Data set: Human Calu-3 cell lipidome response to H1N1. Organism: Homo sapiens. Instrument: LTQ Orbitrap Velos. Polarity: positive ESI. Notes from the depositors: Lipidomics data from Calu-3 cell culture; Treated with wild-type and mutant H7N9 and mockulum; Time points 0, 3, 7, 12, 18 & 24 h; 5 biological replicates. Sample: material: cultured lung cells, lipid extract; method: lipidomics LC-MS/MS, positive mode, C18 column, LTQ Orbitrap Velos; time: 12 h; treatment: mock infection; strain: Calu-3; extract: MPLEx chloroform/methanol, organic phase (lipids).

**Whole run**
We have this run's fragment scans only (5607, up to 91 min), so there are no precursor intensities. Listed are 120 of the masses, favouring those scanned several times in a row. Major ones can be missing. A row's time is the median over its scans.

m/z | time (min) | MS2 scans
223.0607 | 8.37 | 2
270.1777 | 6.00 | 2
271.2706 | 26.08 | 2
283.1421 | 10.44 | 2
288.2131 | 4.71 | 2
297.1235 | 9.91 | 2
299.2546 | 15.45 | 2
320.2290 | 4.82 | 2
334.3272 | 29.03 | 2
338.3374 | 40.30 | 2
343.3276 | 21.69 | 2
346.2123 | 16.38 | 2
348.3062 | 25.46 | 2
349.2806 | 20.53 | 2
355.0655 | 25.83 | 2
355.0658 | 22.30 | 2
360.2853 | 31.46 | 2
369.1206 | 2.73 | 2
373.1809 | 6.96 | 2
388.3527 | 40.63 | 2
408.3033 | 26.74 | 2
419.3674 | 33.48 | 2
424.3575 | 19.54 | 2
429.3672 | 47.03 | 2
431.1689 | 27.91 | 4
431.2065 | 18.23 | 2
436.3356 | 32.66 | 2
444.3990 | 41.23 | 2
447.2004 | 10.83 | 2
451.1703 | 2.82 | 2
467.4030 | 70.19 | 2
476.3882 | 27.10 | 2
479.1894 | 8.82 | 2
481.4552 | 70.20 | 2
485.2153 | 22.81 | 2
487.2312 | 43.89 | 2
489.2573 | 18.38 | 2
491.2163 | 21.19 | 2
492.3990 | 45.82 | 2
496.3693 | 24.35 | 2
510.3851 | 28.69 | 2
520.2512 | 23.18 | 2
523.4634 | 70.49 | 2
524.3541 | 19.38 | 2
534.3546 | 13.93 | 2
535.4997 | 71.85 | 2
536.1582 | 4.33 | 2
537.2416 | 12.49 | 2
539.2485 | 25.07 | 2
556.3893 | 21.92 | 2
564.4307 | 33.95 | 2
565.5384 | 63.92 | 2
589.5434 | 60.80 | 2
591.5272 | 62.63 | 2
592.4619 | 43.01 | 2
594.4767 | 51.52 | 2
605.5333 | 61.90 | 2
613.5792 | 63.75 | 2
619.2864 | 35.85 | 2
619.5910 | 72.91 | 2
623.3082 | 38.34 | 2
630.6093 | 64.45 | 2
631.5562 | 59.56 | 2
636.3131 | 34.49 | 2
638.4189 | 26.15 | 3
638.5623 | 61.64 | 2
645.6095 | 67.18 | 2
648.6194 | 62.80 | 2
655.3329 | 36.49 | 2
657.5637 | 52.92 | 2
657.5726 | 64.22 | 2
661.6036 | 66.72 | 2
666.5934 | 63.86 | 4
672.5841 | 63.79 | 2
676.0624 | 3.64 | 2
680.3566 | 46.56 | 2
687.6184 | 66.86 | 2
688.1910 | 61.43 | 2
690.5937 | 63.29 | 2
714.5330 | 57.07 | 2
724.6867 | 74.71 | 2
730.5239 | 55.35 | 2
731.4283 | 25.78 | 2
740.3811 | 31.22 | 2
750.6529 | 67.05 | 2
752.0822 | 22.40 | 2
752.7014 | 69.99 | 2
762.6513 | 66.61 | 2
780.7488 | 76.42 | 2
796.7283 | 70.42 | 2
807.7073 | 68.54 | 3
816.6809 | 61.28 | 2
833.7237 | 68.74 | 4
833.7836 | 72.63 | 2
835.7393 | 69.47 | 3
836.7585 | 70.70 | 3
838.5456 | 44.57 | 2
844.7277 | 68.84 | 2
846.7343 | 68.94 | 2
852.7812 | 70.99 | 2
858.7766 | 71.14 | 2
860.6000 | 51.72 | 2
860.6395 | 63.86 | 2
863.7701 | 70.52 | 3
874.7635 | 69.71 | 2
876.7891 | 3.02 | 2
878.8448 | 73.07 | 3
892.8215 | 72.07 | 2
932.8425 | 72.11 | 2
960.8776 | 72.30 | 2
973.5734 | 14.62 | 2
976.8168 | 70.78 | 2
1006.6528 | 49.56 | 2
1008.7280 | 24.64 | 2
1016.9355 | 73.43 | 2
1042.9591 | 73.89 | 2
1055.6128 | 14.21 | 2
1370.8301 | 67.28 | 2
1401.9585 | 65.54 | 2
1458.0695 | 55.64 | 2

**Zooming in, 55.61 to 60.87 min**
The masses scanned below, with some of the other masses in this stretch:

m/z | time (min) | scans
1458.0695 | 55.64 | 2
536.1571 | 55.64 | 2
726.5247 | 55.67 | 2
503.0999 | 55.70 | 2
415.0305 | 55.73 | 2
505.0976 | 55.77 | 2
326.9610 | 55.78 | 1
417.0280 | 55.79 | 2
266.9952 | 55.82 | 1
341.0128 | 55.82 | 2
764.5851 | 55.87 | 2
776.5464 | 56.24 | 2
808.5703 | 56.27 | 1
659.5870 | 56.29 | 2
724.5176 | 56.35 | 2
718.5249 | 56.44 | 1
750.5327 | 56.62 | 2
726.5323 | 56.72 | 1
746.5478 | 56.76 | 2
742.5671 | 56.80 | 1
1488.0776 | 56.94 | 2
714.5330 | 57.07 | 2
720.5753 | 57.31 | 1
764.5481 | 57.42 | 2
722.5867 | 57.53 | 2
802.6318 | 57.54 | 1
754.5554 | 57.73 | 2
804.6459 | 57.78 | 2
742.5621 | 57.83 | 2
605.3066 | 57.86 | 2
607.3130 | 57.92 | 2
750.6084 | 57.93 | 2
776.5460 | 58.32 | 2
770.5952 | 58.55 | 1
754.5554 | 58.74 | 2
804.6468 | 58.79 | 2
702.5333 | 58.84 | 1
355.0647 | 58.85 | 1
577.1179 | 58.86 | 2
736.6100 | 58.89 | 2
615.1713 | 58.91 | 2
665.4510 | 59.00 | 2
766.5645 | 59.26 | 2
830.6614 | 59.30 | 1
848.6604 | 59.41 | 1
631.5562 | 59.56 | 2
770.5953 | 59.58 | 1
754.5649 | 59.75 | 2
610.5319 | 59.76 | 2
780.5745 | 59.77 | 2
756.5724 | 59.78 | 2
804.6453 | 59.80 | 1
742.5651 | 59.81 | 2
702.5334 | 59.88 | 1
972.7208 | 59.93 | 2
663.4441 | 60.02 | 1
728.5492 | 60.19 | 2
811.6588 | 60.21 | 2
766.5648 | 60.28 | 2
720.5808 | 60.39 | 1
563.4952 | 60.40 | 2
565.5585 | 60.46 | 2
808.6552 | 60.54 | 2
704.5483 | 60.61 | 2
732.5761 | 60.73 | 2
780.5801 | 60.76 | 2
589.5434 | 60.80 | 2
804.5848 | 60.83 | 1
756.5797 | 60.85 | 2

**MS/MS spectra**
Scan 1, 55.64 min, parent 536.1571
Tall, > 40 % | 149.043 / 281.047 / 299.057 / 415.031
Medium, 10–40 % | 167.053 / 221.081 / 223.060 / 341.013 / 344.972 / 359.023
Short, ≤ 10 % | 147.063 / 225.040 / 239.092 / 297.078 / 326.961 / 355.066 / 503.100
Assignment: Likely siloxane background ion. Estimated probability 0.95.

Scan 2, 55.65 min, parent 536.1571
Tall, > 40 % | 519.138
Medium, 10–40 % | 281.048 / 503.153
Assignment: Likely siloxane background ion. A better scan would help confirm this. Estimated probability 0.93.

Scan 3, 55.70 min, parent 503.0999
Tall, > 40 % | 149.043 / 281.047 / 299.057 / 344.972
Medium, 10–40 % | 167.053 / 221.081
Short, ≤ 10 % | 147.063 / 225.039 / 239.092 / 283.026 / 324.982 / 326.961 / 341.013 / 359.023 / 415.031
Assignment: Likely siloxane background ion. Estimated probability 0.95.

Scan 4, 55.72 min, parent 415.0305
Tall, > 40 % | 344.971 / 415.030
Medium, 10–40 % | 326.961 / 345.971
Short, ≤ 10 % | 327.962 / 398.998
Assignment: Likely inorganic or metal-containing ion. Estimated probability 0.80.

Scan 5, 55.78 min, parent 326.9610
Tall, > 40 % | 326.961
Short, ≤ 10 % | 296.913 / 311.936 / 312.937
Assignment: Likely inorganic or metal-containing ion. A better scan would help confirm this. Estimated probability 0.78.

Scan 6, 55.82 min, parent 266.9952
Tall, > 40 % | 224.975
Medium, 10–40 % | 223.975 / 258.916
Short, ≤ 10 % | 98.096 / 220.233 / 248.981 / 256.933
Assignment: Likely inorganic or metal-containing ion. Estimated probability 0.80.

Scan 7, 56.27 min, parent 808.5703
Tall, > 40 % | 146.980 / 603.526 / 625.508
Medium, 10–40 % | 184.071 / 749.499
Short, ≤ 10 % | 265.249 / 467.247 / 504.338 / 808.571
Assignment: Ion formula probably C42H83NO11P+. This spectrum alone may not be enough to confirm it. Estimated probability 0.57.
Peak assignments:
  146.980 C3HNO6+•
  749.499 C39H74O11P+ (loss of C3H9N)
  808.571 C42H83NO11P+ (precursor)
Ranked candidates for C42H82NO11P [M+H]+:
  CCCCCCCCCCCCCCCC(=O)OCC(COP(=O)([O-])OCC[N+](C)(C)C)OC(=O)CCCCCCCC1OOC(CCCCCCCC)O1: 0.18
  none of these: 0.82

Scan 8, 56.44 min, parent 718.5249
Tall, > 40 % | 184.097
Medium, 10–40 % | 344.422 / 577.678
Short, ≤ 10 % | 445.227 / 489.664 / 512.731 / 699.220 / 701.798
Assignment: Ranked ion formulas (unconfirmed): C42H72NO8+ 0.09. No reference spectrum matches.

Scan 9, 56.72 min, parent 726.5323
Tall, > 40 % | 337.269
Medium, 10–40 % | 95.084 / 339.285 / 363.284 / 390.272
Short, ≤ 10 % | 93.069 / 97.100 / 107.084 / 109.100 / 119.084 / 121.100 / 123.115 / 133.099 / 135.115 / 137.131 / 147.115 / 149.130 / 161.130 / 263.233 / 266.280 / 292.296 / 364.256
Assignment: Ion formula probably C39H76NNaO7P+. The selected precursor is its M+2 isotope peak.

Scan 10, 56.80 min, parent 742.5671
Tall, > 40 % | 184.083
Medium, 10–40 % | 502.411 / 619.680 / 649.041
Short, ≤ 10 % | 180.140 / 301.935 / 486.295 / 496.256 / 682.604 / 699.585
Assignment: Ion formula probably C42H79NO7P+. The selected precursor is its M+2 isotope peak.

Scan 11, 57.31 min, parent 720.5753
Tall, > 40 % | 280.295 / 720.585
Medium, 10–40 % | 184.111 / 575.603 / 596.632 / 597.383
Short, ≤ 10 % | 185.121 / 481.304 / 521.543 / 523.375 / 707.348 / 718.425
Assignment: Ion formula probably C43H78NO7+. A better scan would help confirm this.

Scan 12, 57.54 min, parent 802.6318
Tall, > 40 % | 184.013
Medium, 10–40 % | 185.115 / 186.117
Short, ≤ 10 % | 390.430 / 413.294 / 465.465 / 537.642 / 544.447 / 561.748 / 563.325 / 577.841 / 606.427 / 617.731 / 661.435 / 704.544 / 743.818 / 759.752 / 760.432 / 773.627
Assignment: The ion is C45H89NO8P+. A better scan would help confirm this. Estimated probability 0.94.

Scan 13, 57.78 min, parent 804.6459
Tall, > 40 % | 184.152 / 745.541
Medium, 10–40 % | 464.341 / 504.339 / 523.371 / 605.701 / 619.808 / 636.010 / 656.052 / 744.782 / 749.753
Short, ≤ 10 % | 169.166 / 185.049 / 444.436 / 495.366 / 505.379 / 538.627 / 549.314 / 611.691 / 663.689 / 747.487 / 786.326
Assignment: The ion is C45H91NO8P+. A better scan would help confirm this. Some main peaks are unassigned, so the spectrum may be mixed.

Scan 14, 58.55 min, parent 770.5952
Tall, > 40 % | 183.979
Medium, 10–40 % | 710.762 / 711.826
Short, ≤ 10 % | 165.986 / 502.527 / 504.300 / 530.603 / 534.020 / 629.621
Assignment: Ion formula probably C42H84NNaO7P+. The selected precursor is its M+2 isotope peak.

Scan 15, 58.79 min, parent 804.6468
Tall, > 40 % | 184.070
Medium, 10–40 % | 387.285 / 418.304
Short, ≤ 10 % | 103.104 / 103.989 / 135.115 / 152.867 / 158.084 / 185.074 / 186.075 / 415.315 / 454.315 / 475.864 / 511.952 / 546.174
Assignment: Ion formula probably C45H91NO8P+.

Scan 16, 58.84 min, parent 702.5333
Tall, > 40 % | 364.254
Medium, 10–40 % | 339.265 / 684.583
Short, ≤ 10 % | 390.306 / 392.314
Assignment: Ion C38H71F3N5OS+; neutral C38H70F3N5OS, RDBE 5; structure open.
Peak assignments:
  339.265 C17H37F2N2S+

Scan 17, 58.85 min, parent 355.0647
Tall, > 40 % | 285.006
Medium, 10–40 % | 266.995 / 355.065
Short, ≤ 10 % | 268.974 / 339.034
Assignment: Likely siloxane background ion. Estimated probability 0.95.

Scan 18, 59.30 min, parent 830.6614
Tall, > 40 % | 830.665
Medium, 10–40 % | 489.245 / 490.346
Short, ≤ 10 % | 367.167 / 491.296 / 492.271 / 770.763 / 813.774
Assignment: The ion is C47H93NO8P+. A better scan would help confirm this.

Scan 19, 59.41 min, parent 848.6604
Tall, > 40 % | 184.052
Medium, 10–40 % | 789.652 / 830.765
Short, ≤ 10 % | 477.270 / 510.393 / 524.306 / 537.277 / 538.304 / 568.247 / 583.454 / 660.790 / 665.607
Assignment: Tentatively the lipid HexCer 42:2;O3 (C48H91NO9, [M+Na]+). A better scan would help confirm this. Estimated probability 0.69.
Peak assignments:
  184.052 C12H8O2+•
  789.652 C48H87NO7+•

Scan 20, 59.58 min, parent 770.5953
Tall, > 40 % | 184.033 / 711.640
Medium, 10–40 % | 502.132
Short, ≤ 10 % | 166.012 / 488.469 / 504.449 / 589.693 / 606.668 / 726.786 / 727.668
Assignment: Ion formula probably C42H84NNaO7P+. The selected precursor is its M+2 isotope peak.

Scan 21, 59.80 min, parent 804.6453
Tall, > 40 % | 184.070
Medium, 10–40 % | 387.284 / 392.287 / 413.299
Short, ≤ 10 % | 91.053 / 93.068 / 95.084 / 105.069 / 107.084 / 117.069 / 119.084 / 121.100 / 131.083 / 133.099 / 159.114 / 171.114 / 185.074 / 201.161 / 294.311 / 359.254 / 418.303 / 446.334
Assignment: Ion formula probably C45H91NO8P+. A better scan would help confirm this.

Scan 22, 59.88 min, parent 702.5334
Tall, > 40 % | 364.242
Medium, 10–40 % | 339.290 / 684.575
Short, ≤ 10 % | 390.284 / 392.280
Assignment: Ranked ion formulas (unconfirmed): C42H72NO7+ 0.11. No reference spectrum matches.

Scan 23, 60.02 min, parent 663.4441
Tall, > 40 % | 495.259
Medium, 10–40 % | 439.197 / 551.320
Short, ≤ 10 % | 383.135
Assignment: Ranked ion formulas (unconfirmed): C38H63O9+ 0.18. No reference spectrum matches.

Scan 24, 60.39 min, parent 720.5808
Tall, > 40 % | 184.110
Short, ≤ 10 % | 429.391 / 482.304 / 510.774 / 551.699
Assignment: Ion formula probably C40H81NO7P+. The selected precursor is its M+2 isotope peak. Estimated probability 0.56.

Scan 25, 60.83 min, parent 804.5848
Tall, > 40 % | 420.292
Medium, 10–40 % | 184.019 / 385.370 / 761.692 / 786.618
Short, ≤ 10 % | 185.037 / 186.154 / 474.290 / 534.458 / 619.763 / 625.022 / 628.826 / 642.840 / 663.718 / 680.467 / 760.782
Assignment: Likely the lipid PE O-40:4 (C45H84NO7P, [M+Na]+). Another ion of the same compound would help confirm this. Estimated probability 0.73.
Peak assignments:
  385.370 C27H47N+•

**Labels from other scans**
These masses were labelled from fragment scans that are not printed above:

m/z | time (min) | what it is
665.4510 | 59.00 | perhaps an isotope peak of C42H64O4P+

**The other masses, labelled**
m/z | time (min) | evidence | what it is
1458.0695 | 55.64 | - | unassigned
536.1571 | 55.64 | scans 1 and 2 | probably a siloxane background ion
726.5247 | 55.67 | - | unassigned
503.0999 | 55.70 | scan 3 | probably a siloxane background ion
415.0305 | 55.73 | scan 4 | probably an inorganic or metal-containing ion
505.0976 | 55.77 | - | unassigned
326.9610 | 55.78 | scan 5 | probably an inorganic or metal-containing ion
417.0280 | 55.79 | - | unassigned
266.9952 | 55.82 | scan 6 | probably an inorganic or metal-containing ion
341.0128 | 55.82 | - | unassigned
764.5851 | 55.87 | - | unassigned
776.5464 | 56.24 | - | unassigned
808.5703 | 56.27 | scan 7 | tentatively C42H83NO11P+
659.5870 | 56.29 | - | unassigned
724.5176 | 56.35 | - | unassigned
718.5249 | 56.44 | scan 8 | unassigned
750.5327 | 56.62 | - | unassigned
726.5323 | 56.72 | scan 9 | perhaps an isotope peak of C39H76NNaO7P+
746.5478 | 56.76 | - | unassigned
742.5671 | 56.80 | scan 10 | perhaps an isotope peak of C42H79NO7P+
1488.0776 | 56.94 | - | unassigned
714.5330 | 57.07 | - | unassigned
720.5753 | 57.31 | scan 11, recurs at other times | tentatively C43H78NO7+ (perhaps background, or a peak's tail)
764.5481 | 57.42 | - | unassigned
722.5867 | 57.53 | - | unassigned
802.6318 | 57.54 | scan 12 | probably C45H89NO8P+
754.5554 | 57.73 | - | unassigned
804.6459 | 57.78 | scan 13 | probably C45H91NO8P+ (the spectrum may be mixed)
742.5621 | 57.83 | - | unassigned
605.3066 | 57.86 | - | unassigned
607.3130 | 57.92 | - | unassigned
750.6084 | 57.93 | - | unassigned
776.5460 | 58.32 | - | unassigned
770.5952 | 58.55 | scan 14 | perhaps an isotope peak of C42H84NNaO7P+
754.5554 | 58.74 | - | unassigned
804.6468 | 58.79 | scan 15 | tentatively C45H91NO8P+
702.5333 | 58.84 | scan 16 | C38H71F3N5OS+
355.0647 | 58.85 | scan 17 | probably a siloxane background ion
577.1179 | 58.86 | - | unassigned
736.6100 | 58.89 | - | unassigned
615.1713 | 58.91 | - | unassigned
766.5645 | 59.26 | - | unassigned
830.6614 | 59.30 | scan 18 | probably C47H93NO8P+
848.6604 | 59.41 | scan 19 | tentatively HexCer 42:2;O3, C48H91NO9 [M+Na]+
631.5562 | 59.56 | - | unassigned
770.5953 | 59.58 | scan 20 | perhaps an isotope peak of C42H84NNaO7P+
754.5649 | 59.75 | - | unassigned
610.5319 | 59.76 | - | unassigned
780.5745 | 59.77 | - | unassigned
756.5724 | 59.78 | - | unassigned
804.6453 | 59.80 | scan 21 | tentatively C45H91NO8P+
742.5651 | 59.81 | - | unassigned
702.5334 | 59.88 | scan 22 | unassigned
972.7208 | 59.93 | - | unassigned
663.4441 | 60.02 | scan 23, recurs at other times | unassigned (perhaps background, or a peak's tail)
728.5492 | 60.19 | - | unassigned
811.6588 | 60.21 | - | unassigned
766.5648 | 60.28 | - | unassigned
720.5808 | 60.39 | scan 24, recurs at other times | perhaps an isotope peak of C40H81NO7P+ (perhaps background, or a peak's tail)
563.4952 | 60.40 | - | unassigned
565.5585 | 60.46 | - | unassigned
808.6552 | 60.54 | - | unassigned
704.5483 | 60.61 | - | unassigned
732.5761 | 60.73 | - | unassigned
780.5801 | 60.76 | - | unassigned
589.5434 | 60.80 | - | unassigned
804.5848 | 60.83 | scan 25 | likely PE O-40:4, C45H84NO7P [M+Na]+
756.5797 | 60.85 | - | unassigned